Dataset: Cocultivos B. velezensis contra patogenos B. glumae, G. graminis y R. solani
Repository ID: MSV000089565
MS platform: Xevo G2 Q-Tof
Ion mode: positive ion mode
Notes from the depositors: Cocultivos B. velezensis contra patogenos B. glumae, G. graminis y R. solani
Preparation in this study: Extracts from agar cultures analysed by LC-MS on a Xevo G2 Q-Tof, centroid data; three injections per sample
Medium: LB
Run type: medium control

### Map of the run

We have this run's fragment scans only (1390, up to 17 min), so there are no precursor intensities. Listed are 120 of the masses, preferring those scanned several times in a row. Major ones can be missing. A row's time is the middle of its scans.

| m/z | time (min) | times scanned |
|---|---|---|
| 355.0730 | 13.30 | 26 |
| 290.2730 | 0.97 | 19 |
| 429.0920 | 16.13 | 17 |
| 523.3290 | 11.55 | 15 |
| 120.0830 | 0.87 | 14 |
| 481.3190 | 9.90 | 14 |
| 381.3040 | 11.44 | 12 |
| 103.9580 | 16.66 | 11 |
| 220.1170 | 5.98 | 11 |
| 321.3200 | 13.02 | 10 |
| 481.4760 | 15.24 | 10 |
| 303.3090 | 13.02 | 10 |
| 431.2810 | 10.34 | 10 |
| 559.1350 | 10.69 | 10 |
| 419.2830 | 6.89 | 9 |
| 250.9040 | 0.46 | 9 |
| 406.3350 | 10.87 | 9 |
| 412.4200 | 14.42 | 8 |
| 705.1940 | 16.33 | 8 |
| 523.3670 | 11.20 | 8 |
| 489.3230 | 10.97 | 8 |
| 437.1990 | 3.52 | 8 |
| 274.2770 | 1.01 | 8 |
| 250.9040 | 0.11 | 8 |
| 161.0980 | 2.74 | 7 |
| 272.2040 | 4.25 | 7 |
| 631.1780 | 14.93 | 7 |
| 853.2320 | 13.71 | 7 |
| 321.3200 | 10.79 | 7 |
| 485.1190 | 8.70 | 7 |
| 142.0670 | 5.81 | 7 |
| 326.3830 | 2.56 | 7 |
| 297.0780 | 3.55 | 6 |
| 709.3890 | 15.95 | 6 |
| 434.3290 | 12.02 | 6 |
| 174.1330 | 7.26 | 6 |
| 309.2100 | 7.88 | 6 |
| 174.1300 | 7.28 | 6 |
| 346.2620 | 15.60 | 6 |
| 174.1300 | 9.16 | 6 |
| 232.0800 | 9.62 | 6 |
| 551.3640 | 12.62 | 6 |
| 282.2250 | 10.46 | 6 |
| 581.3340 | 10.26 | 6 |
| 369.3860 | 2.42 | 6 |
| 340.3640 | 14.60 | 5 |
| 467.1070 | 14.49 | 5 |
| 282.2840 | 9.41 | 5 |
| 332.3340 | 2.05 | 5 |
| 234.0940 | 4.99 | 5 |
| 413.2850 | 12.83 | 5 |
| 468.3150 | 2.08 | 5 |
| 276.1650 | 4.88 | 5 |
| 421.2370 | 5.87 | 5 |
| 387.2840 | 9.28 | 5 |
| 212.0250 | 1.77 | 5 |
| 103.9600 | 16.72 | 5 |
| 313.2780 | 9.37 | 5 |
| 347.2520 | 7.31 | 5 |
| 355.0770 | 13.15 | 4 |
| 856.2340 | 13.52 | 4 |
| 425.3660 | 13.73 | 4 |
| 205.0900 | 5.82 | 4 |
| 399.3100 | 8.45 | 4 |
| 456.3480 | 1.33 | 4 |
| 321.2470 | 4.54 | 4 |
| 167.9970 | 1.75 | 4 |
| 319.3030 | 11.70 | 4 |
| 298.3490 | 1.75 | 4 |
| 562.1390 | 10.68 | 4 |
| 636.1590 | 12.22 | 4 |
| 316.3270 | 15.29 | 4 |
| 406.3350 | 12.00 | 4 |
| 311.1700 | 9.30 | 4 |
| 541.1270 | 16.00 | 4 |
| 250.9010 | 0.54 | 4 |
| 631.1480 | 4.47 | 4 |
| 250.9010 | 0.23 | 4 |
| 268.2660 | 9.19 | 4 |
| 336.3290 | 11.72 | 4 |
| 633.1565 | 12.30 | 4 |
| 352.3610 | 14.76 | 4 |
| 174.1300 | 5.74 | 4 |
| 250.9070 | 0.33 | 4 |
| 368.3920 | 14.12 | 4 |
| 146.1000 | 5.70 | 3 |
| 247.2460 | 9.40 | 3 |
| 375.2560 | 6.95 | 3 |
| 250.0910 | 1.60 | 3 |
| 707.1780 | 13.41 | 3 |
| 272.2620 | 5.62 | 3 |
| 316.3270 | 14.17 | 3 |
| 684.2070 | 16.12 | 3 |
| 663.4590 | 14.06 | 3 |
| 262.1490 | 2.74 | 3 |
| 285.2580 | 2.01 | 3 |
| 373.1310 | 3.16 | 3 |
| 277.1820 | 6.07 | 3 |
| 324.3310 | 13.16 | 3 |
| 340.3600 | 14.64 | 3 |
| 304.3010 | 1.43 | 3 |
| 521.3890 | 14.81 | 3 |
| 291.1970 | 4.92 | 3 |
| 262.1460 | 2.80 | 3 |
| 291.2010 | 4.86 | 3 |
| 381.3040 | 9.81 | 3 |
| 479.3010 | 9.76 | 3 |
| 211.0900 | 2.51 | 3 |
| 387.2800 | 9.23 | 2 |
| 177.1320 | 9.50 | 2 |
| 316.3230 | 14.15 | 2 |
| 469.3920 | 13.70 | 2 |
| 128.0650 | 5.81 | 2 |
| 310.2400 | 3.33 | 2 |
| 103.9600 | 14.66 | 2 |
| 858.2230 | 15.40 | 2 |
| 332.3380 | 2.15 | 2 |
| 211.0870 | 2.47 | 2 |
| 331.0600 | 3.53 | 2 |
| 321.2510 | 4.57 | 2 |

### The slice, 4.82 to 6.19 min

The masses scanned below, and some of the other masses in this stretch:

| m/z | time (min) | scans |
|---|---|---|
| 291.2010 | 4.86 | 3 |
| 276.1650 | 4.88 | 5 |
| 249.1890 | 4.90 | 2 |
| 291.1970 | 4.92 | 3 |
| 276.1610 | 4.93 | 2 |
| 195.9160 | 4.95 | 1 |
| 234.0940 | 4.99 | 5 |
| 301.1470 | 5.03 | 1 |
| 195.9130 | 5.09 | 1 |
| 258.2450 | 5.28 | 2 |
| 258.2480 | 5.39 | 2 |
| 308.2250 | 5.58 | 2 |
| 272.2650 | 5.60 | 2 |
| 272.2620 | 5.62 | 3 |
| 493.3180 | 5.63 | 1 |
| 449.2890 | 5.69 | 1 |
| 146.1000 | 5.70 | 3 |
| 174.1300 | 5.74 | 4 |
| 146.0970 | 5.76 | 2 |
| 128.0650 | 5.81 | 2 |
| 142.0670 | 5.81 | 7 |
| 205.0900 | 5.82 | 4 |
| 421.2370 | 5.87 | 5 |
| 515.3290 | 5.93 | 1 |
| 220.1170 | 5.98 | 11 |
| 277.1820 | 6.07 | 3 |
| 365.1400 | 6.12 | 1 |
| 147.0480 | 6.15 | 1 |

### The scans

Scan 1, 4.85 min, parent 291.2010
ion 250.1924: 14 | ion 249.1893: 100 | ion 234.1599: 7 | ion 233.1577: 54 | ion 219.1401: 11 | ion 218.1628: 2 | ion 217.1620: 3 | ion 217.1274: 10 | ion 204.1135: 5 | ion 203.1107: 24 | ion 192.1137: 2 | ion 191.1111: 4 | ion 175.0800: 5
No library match. Ranked ion formulas (unconfirmed): C15H31O3S+, score 0.54. Top candidate: [M+H]+ of C15H30O3S. If C15H31O3S+: assigned ions: 249.1893 C13H29O2S+, 233.1577 C12H25O2S+, 217.1274 C11H21O2S+, 203.1107 C10H19O2S+, 175.0800 C8H15O2S+. Losses from the precursor: C2H2O to 249.1893.

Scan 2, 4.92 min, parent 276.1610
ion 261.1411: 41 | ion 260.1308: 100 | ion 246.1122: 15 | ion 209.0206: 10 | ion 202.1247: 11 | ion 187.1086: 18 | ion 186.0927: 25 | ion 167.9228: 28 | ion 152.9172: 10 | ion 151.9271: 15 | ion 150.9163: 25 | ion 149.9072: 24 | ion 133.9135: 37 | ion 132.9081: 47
Best ion formula, uncertain: C16H22NO3+. Much of the strong signal is not assigned to this ion.

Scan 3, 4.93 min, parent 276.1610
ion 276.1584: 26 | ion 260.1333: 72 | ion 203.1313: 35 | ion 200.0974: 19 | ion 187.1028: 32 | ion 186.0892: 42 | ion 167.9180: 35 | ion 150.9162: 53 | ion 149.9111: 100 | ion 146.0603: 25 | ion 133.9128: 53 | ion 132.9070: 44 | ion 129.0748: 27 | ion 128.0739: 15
Best ion formula, uncertain: C16H22NO3+. A better scan would help confirm this. Much of the strong signal is not assigned to this ion.

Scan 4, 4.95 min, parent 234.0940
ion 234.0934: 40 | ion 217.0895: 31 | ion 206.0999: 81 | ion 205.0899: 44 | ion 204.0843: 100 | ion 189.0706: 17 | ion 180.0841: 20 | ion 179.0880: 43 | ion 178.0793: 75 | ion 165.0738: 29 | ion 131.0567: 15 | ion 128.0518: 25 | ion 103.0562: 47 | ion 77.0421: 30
Best ion formula, uncertain: C16H12NO+. The call may need more than this one scan.

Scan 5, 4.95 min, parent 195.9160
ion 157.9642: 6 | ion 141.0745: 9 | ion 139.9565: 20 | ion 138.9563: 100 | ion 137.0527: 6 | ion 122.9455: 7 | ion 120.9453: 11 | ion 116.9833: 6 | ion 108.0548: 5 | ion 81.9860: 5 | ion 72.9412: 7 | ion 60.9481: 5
Reads as inorganic or metal-containing ion.

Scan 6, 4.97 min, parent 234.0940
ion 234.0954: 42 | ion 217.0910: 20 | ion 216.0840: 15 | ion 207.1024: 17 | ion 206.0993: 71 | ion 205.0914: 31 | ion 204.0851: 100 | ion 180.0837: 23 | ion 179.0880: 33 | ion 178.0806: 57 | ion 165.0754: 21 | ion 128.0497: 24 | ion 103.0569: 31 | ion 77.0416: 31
Best ion formula, uncertain: C16H12NO+. The call may need more than this one scan.

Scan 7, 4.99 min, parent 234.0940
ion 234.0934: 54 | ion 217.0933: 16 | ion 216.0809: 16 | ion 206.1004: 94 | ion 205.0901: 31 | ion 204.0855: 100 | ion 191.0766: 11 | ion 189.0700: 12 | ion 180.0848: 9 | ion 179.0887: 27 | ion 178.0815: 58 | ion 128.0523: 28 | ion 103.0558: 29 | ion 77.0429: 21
Best ion formula, uncertain: C16H12NO+. The call may need more than this one scan.

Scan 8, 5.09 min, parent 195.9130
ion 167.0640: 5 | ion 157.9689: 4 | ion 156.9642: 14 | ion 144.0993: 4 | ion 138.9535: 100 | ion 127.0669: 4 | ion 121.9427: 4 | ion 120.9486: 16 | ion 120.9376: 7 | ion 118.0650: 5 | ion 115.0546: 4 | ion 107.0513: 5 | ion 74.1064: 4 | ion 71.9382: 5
Reads as inorganic or metal-containing ion.

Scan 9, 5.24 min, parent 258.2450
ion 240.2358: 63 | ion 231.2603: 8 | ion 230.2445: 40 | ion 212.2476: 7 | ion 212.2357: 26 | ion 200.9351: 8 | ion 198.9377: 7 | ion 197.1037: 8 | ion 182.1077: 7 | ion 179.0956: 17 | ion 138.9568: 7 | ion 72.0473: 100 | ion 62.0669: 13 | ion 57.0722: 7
Best ion formula, uncertain: C15H32NO2+. Much of the strong signal is not assigned to this ion.

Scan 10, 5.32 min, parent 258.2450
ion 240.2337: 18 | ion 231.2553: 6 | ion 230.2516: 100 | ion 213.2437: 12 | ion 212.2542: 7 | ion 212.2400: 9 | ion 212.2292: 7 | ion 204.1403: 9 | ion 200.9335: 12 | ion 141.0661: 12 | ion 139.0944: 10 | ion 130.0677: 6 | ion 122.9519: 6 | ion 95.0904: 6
Best ion formula, uncertain: C15H32NO2+. A better scan would help confirm this.

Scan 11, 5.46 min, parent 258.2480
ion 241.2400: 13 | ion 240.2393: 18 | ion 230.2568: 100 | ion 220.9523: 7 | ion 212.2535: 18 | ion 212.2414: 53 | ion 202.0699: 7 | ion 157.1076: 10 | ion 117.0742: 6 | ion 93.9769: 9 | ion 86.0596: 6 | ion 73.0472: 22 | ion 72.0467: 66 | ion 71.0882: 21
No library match. No confident formula. Losses from the precursor: CH2O2 to 212.2414.

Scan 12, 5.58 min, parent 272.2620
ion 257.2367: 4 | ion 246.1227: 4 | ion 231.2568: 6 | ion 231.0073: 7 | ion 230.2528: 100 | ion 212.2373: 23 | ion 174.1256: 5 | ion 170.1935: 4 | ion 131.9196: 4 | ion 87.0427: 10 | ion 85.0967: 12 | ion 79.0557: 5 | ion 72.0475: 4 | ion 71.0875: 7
Ion formula C16H34NO2+; adduct and structure open. A better scan would help confirm this. Much of the strong signal is not assigned to this ion.

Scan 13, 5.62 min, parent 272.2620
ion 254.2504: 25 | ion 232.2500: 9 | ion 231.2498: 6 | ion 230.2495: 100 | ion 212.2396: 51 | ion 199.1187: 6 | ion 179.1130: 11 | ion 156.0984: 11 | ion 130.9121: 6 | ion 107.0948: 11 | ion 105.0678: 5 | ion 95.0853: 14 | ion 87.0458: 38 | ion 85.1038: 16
Best ion formula, uncertain: C16H34NO2+. A better scan would help confirm this.
Assigned peaks: 95.0853 = C7H11+; 212.2396 = C14H30N+ (loss of C2H4O2); 230.2495 = C14H32NO+ (loss of C2H2O); 254.2504 = C16H32NO+ (loss of H2O)

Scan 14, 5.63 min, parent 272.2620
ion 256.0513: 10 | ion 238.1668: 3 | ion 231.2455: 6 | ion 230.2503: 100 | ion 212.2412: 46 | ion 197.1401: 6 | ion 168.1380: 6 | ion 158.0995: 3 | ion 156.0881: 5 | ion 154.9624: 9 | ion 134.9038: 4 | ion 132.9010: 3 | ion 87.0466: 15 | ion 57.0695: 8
Best ion formula, uncertain: C16H34NO2+. A better scan would help confirm this.
Assigned peaks: 57.0695 = C4H9+; 230.2503 = C14H32NO+ (loss of C2H2O)

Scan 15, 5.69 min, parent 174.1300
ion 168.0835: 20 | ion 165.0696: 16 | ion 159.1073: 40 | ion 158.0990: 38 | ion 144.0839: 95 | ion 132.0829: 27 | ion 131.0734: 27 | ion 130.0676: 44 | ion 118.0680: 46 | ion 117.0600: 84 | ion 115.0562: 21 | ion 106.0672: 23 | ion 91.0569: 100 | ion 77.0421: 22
Best ion formula, uncertain: C12H16N+. A better scan would help confirm this. Much of the strong signal is not assigned to this ion.

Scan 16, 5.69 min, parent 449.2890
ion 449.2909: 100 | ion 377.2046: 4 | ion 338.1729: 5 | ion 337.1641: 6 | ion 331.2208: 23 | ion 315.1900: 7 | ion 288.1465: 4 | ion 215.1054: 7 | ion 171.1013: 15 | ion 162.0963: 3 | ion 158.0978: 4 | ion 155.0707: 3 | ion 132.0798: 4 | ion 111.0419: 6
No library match. No confident formula. Small ions: 158.0978 C11H12N+.

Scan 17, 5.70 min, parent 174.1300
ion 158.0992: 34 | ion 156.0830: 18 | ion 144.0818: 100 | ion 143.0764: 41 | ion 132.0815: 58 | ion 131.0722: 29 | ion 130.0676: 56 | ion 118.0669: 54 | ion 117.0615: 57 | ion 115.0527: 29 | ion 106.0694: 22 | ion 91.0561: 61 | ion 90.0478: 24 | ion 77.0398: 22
Best ion formula, uncertain: C12H16N+. A better scan would help confirm this. Much of the strong signal is not assigned to this ion.

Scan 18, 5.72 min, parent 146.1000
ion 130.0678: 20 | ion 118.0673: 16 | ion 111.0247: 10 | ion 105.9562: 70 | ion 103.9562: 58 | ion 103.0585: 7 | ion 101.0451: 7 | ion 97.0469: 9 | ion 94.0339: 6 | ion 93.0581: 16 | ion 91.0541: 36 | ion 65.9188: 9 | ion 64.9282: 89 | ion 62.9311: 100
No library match. No confident formula. Losses from the precursor: C2H4 to 118.0673.

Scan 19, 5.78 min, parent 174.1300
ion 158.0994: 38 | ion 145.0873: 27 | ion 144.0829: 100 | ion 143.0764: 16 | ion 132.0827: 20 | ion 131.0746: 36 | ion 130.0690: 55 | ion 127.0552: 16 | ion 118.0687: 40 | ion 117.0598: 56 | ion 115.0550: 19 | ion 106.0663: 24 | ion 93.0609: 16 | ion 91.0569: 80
Best ion formula, uncertain: C12H16N+. A better scan would help confirm this. Much of the strong signal is not assigned to this ion.

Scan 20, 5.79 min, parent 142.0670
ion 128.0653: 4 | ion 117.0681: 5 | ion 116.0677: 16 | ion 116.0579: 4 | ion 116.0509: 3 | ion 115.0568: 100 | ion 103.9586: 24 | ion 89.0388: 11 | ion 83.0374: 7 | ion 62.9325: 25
Best ion formula, uncertain: C10H8N+. The call may need more than this one scan. Much of the strong signal is not assigned to this ion.

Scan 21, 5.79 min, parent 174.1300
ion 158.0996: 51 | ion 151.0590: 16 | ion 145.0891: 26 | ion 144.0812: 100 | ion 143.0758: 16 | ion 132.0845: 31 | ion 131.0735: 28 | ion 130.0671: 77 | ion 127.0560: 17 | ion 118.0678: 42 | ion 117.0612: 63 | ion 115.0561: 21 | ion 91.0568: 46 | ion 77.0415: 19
Best ion formula, uncertain: C12H16N+. A better scan would help confirm this. Much of the strong signal is not assigned to this ion.

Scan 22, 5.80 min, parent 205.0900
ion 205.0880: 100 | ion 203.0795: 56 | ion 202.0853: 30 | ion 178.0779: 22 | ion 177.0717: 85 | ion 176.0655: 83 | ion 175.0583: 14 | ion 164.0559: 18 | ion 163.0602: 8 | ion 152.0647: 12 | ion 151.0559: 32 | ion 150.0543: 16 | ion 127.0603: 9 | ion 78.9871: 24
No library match. No confident formula. Small ions: 151.0559 C12H7+.

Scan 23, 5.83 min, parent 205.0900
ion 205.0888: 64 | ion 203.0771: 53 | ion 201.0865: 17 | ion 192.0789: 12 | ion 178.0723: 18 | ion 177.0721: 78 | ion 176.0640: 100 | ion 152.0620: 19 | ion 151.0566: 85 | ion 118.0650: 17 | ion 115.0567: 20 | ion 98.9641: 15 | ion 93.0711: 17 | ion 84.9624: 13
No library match. No confident formula. Losses from the precursor: 3 H2O to 151.0566.

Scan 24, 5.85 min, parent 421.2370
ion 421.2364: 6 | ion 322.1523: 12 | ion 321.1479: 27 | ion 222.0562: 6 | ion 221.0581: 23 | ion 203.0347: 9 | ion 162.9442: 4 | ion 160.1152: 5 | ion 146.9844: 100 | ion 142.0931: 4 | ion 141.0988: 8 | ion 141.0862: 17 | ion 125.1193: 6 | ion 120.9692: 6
Tentatively Tri(butoxyethyl)phosphate, CCCCOCCOP(=O)(OCCOCCCC)OCCOCCCC (C18H39O7P, [M+Na]+). Likely class: Organic phosphoric acids and derivatives.
Assigned peaks: 120.9692 = C2H2O4P+; 146.9844 = C4H4O4P+; 421.2364 = C18H39NaO7P+ precursor
Candidates for C18H39O7P [M+Na]+, with the chance of each: Tri(butoxyethyl)phosphate, CCCCOCCOP(=O)(OCCOCCCC)OCCOCCCC (66%); something else (34%)

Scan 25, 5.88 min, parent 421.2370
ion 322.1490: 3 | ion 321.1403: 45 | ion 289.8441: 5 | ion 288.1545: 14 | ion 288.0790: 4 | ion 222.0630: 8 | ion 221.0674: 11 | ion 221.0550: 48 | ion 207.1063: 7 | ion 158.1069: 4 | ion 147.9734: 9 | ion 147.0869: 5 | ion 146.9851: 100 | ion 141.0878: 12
[M+Na]+ of C18H39O7P, probably Tri(butoxyethyl)phosphate, CCCCOCCOP(=O)(OCCOCCCC)OCCOCCCC.

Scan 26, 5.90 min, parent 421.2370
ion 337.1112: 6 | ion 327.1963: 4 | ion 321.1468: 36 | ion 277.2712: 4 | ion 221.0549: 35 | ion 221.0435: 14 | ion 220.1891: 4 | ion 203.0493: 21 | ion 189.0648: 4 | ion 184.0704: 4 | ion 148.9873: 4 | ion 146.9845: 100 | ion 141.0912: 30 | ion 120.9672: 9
[M+Na]+ of C18H39O7P, probably Tri(butoxyethyl)phosphate, CCCCOCCOP(=O)(OCCOCCCC)OCCOCCCC. Likely class: Organic phosphoric acids and derivatives. A better scan would help confirm this.
Assigned peaks: 141.0912 = C8H13O2+; 146.9845 = C4H4O4P+; 321.1468 = C12H27NaO6P+; 327.1963 = C14H32O6P+ (loss of C4H7NaO)
Candidates for C18H39O7P [M+Na]+, with the chance of each: Tri(butoxyethyl)phosphate, CCCCOCCOP(=O)(OCCOCCCC)OCCOCCCC (84%); something else (16%)

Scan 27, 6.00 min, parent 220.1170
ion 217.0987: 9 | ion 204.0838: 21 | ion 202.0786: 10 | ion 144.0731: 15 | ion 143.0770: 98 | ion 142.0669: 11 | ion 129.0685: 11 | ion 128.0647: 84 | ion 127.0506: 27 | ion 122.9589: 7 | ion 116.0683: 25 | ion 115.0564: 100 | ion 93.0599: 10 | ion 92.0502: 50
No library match. No confident formula. Small ions: 92.0502 C6H6N+.

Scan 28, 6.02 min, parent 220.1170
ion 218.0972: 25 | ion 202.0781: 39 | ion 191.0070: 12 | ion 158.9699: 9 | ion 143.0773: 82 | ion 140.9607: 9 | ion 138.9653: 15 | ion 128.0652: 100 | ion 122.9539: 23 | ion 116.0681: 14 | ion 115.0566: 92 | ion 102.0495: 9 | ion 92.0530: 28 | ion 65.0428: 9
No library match. No confident formula.

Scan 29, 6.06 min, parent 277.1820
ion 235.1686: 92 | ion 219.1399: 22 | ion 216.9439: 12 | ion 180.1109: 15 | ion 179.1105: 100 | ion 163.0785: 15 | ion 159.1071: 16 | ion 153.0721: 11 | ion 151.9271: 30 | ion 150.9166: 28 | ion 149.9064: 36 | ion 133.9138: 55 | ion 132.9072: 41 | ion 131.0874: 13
Likely formula C17H24O3 ([M+H]+, ion C17H25O3+). Much of the strong signal is not assigned to this ion.

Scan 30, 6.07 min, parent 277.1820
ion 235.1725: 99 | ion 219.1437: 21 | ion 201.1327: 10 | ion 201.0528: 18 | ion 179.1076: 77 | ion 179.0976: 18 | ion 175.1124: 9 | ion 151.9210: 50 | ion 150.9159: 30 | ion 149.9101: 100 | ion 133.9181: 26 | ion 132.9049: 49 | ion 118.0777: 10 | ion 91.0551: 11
Likely formula C17H24O3 ([M+H]+, ion C17H25O3+). Much of the strong signal is not assigned to this ion.

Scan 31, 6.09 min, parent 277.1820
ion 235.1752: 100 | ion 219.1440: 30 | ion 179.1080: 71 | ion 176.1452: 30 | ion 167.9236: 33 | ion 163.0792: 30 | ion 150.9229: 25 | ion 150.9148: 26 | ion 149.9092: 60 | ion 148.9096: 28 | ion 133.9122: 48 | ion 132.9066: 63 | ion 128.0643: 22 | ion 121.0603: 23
Best ion formula, uncertain: C17H25O3+. Much of the strong signal is not assigned to this ion.

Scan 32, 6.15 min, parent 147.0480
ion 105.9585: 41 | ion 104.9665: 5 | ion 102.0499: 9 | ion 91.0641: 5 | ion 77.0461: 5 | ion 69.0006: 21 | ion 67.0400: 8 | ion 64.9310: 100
Reads as inorganic or metal-containing ion. A better scan would help confirm this.

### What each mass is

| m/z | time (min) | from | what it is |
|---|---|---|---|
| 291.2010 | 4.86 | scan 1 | unknown |
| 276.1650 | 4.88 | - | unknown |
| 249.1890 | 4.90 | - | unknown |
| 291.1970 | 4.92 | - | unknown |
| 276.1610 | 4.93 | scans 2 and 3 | tentatively C16H22NO3+ (the spectrum may be mixed) |
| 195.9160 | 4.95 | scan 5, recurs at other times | probably an inorganic or metal-containing ion (perhaps background, or a peak's tail) |
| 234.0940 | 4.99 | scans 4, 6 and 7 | tentatively C16H12NO+ |
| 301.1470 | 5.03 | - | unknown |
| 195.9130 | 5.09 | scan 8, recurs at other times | probably an inorganic or metal-containing ion (perhaps background, or a peak's tail) |
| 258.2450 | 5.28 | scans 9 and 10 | tentatively C15H32NO2+ (the spectrum may be mixed) |
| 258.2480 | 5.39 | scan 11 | unknown |
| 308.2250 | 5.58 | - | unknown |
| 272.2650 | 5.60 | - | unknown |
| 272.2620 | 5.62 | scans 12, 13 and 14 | probably C16H34NO2+ (the spectrum may be mixed) |
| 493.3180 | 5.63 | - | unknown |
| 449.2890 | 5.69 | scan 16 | unknown |
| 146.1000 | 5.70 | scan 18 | unknown |
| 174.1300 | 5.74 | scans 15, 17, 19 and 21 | tentatively C12H16N+ (the spectrum may be mixed) |
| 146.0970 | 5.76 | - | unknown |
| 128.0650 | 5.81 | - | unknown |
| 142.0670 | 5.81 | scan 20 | tentatively C10H8N+ (the spectrum may be mixed) |
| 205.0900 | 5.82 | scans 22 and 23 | unknown |
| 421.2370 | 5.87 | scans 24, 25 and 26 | likely Tri(butoxyethyl)phosphate, C18H39O7P [M+Na]+, usually a lab contaminant |
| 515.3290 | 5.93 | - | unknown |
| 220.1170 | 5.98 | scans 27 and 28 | unknown |
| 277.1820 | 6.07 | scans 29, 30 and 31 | probably C17H24O3 [M+H]+ (the spectrum may be mixed) |
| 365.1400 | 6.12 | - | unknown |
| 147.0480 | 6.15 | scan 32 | probably an inorganic or metal-containing ion |